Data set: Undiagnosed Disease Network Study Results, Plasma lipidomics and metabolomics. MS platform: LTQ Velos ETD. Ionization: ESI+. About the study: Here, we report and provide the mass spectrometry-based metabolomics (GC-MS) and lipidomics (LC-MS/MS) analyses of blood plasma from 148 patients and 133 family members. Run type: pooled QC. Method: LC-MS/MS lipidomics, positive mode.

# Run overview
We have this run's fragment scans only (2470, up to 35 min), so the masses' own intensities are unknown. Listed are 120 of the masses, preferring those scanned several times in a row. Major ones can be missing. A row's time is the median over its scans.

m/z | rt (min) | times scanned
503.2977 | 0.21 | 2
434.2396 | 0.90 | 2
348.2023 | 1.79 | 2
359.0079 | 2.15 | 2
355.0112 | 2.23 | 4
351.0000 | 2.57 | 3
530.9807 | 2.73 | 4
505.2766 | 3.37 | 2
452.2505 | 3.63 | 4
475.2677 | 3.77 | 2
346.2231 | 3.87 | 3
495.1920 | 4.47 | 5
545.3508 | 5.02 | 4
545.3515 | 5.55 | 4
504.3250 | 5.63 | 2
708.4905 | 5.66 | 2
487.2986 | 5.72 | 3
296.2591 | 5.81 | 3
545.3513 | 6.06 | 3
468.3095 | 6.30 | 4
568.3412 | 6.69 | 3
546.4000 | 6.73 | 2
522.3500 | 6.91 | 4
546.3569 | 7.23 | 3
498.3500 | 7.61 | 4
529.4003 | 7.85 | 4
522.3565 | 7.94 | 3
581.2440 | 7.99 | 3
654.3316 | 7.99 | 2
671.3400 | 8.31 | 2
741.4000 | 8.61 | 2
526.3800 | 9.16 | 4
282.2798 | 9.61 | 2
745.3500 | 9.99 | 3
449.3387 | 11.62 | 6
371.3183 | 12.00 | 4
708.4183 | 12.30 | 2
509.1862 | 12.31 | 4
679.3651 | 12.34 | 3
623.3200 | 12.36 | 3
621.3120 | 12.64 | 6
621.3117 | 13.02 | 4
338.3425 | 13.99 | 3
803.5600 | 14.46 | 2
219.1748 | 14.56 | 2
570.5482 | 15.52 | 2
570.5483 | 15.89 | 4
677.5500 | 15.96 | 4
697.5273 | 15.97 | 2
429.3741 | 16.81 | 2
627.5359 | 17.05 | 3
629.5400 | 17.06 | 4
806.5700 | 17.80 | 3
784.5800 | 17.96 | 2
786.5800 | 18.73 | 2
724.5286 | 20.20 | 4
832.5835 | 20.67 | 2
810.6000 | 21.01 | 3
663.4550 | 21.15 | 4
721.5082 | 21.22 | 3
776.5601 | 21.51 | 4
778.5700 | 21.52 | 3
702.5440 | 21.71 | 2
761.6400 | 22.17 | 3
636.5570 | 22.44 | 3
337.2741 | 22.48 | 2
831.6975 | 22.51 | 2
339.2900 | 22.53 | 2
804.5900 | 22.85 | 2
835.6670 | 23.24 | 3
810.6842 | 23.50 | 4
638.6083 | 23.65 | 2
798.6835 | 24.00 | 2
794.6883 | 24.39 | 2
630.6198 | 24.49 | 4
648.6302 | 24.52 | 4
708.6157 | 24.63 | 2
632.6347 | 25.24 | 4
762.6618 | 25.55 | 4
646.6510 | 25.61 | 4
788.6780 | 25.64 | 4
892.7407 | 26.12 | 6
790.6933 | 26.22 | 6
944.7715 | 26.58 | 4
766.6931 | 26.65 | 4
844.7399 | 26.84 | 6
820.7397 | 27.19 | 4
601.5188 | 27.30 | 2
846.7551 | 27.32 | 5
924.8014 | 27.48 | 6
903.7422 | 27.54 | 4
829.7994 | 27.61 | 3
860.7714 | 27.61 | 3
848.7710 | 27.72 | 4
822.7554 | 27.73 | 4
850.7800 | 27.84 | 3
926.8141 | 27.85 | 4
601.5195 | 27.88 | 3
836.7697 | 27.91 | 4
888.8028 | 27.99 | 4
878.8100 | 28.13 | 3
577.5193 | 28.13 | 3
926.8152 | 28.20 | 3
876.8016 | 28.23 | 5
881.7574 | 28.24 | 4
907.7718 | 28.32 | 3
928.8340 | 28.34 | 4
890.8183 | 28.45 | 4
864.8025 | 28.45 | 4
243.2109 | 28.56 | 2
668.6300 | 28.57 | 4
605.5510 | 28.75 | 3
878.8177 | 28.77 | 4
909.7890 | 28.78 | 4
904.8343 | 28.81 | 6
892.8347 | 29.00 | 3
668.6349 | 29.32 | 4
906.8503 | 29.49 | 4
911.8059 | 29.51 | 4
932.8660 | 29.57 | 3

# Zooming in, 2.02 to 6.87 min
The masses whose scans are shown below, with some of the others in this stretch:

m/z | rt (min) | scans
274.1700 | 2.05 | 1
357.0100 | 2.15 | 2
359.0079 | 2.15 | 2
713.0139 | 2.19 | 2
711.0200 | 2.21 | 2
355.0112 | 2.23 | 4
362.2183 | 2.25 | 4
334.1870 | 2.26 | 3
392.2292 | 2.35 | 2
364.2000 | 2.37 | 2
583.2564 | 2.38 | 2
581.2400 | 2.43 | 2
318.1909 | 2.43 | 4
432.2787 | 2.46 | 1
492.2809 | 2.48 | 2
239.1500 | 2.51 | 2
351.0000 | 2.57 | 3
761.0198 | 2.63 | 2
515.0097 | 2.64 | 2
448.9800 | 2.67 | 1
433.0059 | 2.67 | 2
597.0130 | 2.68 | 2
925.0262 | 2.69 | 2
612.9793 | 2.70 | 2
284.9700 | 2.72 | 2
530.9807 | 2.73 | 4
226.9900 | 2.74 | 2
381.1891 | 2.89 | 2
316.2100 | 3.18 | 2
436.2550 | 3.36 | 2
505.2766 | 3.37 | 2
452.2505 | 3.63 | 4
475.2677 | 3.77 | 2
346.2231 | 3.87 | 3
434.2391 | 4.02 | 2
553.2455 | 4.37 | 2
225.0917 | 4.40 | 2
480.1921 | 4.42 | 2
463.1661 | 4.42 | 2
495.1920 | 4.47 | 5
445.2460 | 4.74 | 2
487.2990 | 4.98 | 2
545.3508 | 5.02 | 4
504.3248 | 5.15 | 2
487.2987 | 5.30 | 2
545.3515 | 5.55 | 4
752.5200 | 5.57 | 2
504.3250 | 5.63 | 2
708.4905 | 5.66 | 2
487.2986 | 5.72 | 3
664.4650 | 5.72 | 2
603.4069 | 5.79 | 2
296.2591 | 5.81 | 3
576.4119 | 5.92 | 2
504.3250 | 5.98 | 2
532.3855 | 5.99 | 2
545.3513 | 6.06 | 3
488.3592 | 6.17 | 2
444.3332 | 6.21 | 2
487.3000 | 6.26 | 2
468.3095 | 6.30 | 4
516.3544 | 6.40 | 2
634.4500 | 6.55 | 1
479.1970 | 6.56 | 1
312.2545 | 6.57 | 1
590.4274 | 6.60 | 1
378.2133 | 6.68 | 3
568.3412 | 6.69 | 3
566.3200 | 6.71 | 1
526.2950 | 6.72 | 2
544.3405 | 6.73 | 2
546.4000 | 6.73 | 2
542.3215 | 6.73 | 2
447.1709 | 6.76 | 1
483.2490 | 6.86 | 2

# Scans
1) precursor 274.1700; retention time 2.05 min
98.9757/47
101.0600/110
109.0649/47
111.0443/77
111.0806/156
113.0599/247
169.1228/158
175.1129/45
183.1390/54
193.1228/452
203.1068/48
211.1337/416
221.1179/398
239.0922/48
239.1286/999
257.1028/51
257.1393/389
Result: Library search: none. No confident formula.

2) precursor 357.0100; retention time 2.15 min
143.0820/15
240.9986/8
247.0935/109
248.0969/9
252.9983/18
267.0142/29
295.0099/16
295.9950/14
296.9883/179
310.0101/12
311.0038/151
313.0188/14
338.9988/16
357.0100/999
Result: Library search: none. No confident formula. Neutral losses: CH2O2 to 311.0038, C2H4O2 to 296.9883. Small ions: 143.0820 C6H11N2O2+.

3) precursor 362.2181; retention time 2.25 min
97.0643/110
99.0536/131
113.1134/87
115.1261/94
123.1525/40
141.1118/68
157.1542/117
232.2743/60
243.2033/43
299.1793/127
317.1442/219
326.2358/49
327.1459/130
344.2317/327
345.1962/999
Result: Composition C17H32NO7+; not identified further. This scan alone may not settle the call.

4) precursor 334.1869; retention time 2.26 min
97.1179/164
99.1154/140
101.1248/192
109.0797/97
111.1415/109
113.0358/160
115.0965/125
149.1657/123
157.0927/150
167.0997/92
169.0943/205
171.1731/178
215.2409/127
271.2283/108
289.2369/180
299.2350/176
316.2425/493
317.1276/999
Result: Composition C15H28NO7+; not identified further. This scan alone may not settle the call. Much of the strong signal is not assigned to this ion.

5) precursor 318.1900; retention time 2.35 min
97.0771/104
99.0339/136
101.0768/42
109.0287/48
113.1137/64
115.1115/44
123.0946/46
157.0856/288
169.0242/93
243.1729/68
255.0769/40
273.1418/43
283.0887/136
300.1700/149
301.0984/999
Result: Composition C15H28NO6+; not identified further. This scan alone may not settle the call. Much of the strong signal is not assigned to this ion.

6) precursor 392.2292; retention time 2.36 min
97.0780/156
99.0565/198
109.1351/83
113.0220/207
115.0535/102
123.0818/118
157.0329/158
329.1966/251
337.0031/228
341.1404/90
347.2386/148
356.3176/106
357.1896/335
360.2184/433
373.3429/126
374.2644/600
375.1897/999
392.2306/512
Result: Tentative composition C18H34NO8+. This scan alone may not settle the call.

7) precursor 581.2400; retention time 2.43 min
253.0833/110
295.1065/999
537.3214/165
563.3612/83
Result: Tentative composition C33H33N4O6+. Class: Tetrapyrroles and derivatives. This scan alone may not settle the call.
Fragment ions:
- m/z 253.0833 C11H13N2O5+
- m/z 295.1065 C14H17NO6+•

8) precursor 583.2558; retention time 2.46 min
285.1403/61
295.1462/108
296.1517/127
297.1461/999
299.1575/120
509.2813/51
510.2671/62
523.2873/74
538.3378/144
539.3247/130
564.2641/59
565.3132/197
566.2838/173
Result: Tentative composition C33H35N4O6+. This scan alone may not settle the call.
Fragment ions:
- m/z 285.1403 C20H17N2+
- m/z 295.1462 C18H19N2O2+
- m/z 296.1517 C18H20N2O2+•
- m/z 297.1461 C14H21N2O5+

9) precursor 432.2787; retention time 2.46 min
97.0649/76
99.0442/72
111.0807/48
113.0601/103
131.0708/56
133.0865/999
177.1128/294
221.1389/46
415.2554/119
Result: [M+NH4]+ of C18H38O10, probably Nonaethylene glycol, OCCOCCOCCOCCOCCOCCOCCOCCOCCO. Class: Organooxygen compounds.
Chance of each structure for C18H38O10 [M+NH4]+:
- Nonaethylene glycol, OCCOCCOCCOCCOCCOCCOCCOCCOCCO, p=0.88
- none of these, p=0.12
Fragment ions:
- m/z 97.0649 C6H9O+
- m/z 99.0442 C5H7O2+
- m/z 111.0807 C7H11O+
- m/z 113.0601 C6H9O2+
- m/z 131.0708 C6H11O3+
- m/z 133.0865 C6H13O3+
- m/z 177.1128 C8H17O4+
- m/z 221.1389 C10H21O5+
- m/z 415.2554 C18H39O10+ (NH3 lost)

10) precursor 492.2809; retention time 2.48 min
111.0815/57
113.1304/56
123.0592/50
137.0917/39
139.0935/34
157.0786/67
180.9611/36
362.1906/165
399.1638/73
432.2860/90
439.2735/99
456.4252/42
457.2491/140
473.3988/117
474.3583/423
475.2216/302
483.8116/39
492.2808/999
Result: Composition C23H42NO10+; not identified further. This scan alone may not settle the call.

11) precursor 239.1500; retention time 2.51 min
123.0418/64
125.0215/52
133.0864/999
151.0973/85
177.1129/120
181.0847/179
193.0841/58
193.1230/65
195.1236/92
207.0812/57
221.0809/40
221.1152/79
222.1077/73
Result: [M+H]+ of C10H22O6, probably pentaethylene glycol, OCCOCCOCCOCCOCCO. Class: Organooxygen compounds.
Chance of each structure for C10H22O6 [M+H]+:
- pentaethylene glycol, OCCOCCOCCOCCOCCO, p=0.87
- none of these, p=0.13
Fragment ions:
- m/z 133.0864 C6H13O3+ (C4H10O3 lost)
- m/z 151.0973 C6H15O4+ (C4H8O2 lost)
- m/z 177.1129 C8H17O4+ (C2H6O2 lost)
- m/z 195.1236 C8H19O5+ (C2H4O lost)

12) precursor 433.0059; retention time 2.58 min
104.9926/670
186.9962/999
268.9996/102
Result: Probably not a sample metabolite as such: salt cluster ion, C10H15O10Na6+.

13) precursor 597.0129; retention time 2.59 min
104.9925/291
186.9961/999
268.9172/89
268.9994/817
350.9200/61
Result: Probably not a sample metabolite as such: salt cluster ion, C14H21O14Na8+.

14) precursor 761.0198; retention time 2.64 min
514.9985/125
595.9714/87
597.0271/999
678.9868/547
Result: Probably not a sample metabolite as such: salt cluster ion, C18H27O18Na10+. This scan alone may not settle the call.

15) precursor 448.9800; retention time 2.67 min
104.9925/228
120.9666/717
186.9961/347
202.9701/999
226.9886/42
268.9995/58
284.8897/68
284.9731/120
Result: Reads as inorganic or metal-containing ion.

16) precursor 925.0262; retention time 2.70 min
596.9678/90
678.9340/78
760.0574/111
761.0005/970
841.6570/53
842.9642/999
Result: Probably not a sample metabolite as such: salt cluster ion, C22H33O22Na12+. This scan alone may not settle the call.

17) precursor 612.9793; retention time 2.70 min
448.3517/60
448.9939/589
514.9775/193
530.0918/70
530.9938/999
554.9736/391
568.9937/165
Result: Reads as inorganic or metal-containing ion. This scan alone may not settle the call.

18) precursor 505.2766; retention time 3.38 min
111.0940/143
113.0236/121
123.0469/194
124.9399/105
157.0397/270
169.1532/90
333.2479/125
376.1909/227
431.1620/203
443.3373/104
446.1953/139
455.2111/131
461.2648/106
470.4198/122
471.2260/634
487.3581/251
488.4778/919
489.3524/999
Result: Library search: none. No confident formula. Small ions: 113.0236 C5H5O3+.

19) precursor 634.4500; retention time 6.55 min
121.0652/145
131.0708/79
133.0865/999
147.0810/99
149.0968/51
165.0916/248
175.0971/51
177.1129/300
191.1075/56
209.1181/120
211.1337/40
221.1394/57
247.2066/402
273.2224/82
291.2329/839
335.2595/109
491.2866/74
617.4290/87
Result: Tentatively Nonoxynol-9, CCCCCCCCCc1ccc(OCCOCCOCCOCCOCCOCCOCCOCCOCCO)cc1 (C33H60O10, [M+NH4]+). Class: Phenol ethers.
Chance of each structure for C33H60O10 [M+NH4]+:
- Nonoxynol-9, CCCCCCCCCc1ccc(OCCOCCOCCOCCOCCOCCOCCOCCOCCO)cc1, p=0.52
- CCC(C)CCC(CC)c1ccc(OCCOCCOCCOCCOCCOCCOCCOCCOCCO)cc1, p=0.07
- CCC(C)CC(C)(CC)c1ccc(OCCOCCOCCOCCOCCOCCOCCOCCOCCO)cc1, p=0.06
- CCCCCCC(C)(C)c1ccc(OCCOCCOCCOCCOCCOCCOCCOCCOCCO)cc1, p=0.05
- none of these, p=0.30
Fragment ions:
- m/z 121.0652 C8H9O+
- m/z 131.0708 C6H11O3+
- m/z 133.0865 C6H13O3+
- m/z 147.0810 C10H11O+
- m/z 149.0968 C10H13O+
- m/z 165.0916 C10H13O2+
- m/z 175.0971 C8H15O4+
- m/z 177.1129 C8H17O4+
- m/z 191.1075 C12H15O2+
- m/z 209.1181 C12H17O3+
- m/z 211.1337 C12H19O3+
- m/z 221.1394 C10H21O5+
- m/z 247.2066 C17H27O+
- m/z 273.2224 C19H29O+
- m/z 291.2329 C19H31O2+
- m/z 335.2595 C21H35O3+
- m/z 491.2866 C24H43O10+ (C9H21N lost)
- m/z 617.4290 C33H61O10+ (NH3 lost)

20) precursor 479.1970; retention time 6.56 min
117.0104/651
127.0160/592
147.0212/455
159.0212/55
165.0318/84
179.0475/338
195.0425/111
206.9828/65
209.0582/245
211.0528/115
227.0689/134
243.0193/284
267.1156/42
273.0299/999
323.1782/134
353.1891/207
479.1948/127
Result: Likely formula C21H36O8P2 ([M+H]+, ion C21H37O8P2+).
Chance of each structure for C21H36O8P2 [M+H]+:
- COP(=O)(OC)OCC1(CO)COP(Oc2ccc(C(C)(C)C)cc2C(C)(C)C)OC1 (in silico), p=0.13
- none of these, p=0.87
Fragment ions:
- m/z 127.0160 C2H8O4P+
- m/z 147.0212 C5H8O3P+
- m/z 159.0212 C6H8O3P+
- m/z 165.0318 C5H10O4P+
- m/z 179.0475 C6H12O4P+
- m/z 195.0425 C6H12O5P+
- m/z 206.9828 C2H9O7P2+
- m/z 209.0582 C7H14O5P+
- m/z 211.0528 C10H12O3P+
- m/z 243.0193 C6H13O6P2+
- m/z 267.1156 C14H20O3P+
- m/z 273.0299 C7H15O7P2+
- m/z 323.1782 C18H28O3P+ (C3H9O5P lost)
- m/z 353.1891 C19H30O4P+ (C2H7O4P lost)
- m/z 479.1948 C21H37O8P2+ (precursor)

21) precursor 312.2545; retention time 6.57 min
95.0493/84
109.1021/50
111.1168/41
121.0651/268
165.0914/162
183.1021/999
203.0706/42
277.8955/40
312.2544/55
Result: [M+NH4]+ of C18H30O3, probably NP-40, CC(C)(C)CC(C)(C)c1ccc(OCCOCCO)cc1.
Chance of each structure for C18H30O3 [M+NH4]+:
- NP-40, CC(C)(C)CC(C)(C)c1ccc(OCCOCCO)cc1, p=0.75
- none of these, p=0.25
Fragment ions:
- m/z 95.0493 C6H7O+
- m/z 109.1021 C8H13+
- m/z 111.1168 C8H15+
- m/z 121.0651 C8H9O+
- m/z 165.0914 C10H13O2+
- m/z 183.1021 C10H15O3+ (C8H19N lost)
- m/z 312.2544 C18H34NO3+ (precursor)

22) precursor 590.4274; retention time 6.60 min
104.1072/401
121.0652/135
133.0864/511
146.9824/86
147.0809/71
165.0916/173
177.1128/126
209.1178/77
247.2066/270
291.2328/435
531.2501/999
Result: Composition C31H60NO9+; not identified further. Class: Phenol ethers.
Fragment ions:
- m/z 121.0652 C8H9O+
- m/z 147.0809 C10H11O+
- m/z 165.0916 C10H13O2+
- m/z 209.1178 C12H17O3+
- m/z 247.2066 C17H27O+
- m/z 291.2328 C19H31O2+

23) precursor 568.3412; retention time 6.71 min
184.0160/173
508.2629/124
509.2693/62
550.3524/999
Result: Composition C30H51NO7P+; not identified further. This scan alone may not settle the call. Much of the strong signal is not assigned to this ion.

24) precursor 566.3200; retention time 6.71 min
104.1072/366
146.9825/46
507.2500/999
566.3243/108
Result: Likely the lipid LPC 20:4 (C28H50NO7P, [M+Na]+).
Fragment ions:
- m/z 104.1072 C5H14NO+
- m/z 146.9825 C2H5NaO4P+
- m/z 507.2500 C25H41NaO7P+ (C3H9N lost)
- m/z 566.3243 C28H50NNaO7P+ (precursor)

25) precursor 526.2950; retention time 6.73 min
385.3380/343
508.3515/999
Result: Tentative composition C27H45NO7P+. This scan alone may not settle the call.

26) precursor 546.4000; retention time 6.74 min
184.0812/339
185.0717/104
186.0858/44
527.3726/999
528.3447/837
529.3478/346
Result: Composition C29H56NO8+; not identified further. This scan alone may not settle the call. Much of the strong signal is not assigned to this ion.

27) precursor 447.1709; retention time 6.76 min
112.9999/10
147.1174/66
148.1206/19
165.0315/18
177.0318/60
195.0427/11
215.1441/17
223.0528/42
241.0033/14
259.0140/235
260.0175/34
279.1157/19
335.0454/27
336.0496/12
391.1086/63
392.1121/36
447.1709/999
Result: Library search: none. No confident formula. Neutral losses: C4H8 to 391.1086. Small ions: 147.1174 C11H15+.

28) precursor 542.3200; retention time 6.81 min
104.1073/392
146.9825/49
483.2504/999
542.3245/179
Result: Likely formula C26H50NO7P ([M+Na]+, ion C26H50NNaO7P+). Class: Glycerophospholipids.
Fragment ions:
- m/z 104.1073 C5H14NO+
- m/z 146.9825 C2H5NaO4P+
- m/z 483.2504 C23H41NaO7P+ (C3H9N lost)
- m/z 542.3245 C26H50NNaO7P+ (precursor)

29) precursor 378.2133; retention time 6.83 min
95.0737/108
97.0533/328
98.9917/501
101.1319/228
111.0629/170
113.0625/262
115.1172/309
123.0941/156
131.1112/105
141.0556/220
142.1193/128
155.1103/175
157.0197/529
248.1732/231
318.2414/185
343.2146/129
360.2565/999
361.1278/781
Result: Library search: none. No confident formula. Small ions: 141.0556 C7H9O3+.

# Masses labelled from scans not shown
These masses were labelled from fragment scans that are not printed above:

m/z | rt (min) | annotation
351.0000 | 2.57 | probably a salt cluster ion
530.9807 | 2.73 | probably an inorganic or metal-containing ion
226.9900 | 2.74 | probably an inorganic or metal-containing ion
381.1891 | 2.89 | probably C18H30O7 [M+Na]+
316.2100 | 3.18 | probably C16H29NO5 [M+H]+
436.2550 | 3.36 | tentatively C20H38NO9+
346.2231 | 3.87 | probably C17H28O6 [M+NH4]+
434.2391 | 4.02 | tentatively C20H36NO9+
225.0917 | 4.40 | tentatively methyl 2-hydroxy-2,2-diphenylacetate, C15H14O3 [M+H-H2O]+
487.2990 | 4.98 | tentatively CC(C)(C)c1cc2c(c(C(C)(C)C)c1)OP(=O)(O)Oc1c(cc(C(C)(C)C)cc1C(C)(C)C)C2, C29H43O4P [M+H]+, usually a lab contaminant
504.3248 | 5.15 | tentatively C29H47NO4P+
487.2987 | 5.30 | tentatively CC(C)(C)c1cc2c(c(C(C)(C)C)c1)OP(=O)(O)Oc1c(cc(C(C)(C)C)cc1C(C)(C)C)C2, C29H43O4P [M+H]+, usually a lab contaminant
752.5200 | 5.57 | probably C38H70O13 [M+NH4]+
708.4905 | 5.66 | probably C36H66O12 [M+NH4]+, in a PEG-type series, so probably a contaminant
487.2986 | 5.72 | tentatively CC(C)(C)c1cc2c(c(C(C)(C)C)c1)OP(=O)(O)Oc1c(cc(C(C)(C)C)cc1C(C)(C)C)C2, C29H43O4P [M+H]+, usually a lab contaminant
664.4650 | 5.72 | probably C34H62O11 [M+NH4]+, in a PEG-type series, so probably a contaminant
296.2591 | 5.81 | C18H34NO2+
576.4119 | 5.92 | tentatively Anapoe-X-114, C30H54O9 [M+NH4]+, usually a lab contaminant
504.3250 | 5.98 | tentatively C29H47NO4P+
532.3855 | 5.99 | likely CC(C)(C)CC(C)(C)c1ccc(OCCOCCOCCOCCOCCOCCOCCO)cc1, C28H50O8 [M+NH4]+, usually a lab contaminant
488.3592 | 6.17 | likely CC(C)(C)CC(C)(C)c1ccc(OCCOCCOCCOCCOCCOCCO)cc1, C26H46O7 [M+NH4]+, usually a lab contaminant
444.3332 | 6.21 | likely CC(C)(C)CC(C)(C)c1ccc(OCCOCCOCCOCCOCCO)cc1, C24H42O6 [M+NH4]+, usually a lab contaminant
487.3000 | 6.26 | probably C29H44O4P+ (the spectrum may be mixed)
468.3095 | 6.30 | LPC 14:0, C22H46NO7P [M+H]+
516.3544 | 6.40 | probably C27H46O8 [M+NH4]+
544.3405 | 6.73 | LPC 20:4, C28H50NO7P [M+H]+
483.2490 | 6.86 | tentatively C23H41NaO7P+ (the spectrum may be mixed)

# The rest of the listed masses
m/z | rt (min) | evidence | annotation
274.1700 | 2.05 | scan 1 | unassigned
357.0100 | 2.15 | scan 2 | unassigned
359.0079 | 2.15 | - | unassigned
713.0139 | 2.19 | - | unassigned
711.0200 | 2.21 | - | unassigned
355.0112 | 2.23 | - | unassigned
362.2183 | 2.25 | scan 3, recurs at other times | probably C17H32NO7+ (perhaps background, or a peak's tail)
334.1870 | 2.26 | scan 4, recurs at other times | probably C15H28NO7+ (the spectrum may be mixed) (perhaps background, or a peak's tail)
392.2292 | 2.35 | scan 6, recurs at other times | tentatively C18H34NO8+ (perhaps background, or a peak's tail)
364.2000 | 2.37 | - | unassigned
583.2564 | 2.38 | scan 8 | tentatively C33H35N4O6+
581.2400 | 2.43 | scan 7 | tentatively C33H33N4O6+
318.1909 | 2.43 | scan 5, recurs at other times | probably C15H28NO6+ (the spectrum may be mixed) (perhaps background, or a peak's tail)
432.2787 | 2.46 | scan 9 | likely Nonaethylene glycol, C18H38O10 [M+NH4]+, usually a lab contaminant
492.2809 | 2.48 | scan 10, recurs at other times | probably C23H42NO10+ (perhaps background, or a peak's tail)
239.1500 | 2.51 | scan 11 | likely pentaethylene glycol, C10H22O6 [M+H]+, usually a lab contaminant
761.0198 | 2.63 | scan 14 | probably a salt cluster ion
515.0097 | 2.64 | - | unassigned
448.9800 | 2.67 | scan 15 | probably an inorganic or metal-containing ion
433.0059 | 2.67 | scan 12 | probably a salt cluster ion
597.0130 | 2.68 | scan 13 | probably a salt cluster ion
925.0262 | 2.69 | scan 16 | probably a salt cluster ion
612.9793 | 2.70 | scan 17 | probably an inorganic or metal-containing ion
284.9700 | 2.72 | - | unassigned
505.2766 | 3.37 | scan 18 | unassigned
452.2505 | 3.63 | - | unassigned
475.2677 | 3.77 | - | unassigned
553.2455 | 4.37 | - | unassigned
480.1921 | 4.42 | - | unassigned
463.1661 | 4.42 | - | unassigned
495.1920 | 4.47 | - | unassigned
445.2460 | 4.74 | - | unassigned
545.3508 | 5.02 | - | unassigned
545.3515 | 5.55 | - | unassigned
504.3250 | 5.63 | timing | probably [M+NH4]+ of the molecule that gives 487.2986 (C29H43O4P), usually a lab contaminant
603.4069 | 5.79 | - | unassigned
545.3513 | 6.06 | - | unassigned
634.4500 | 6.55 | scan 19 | tentatively Nonoxynol-9, C33H60O10 [M+NH4]+, usually a lab contaminant
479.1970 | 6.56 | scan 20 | probably C21H36O8P2 [M+H]+
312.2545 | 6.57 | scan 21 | likely NP-40, C18H30O3 [M+NH4]+, usually a lab contaminant
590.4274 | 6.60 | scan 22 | C31H60NO9+
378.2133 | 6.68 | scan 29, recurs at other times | unassigned (perhaps background, or a peak's tail)
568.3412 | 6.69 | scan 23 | probably C30H51NO7P+ (the spectrum may be mixed)
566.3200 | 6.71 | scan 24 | likely LPC 20:4, C28H50NO7P [M+Na]+
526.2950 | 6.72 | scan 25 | tentatively C27H45NO7P+
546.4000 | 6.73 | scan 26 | probably C29H56NO8+ (the spectrum may be mixed)
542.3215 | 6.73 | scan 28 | probably C26H50NO7P [M+Na]+
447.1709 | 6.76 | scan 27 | unassigned

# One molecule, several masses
- At 5.72 min, 2 masses probably come from one molecule, tentatively CC(C)(C)c1cc2c(c(C(C)(C)C)c1)OP(=O)(O)Oc1c(cc(C(C)(C)C)cc1C(C)(C)C)C2 (C29H43O4P), usually a lab contaminant: 487.2986 [M+H]+ and 504.3250 [M+NH4]+.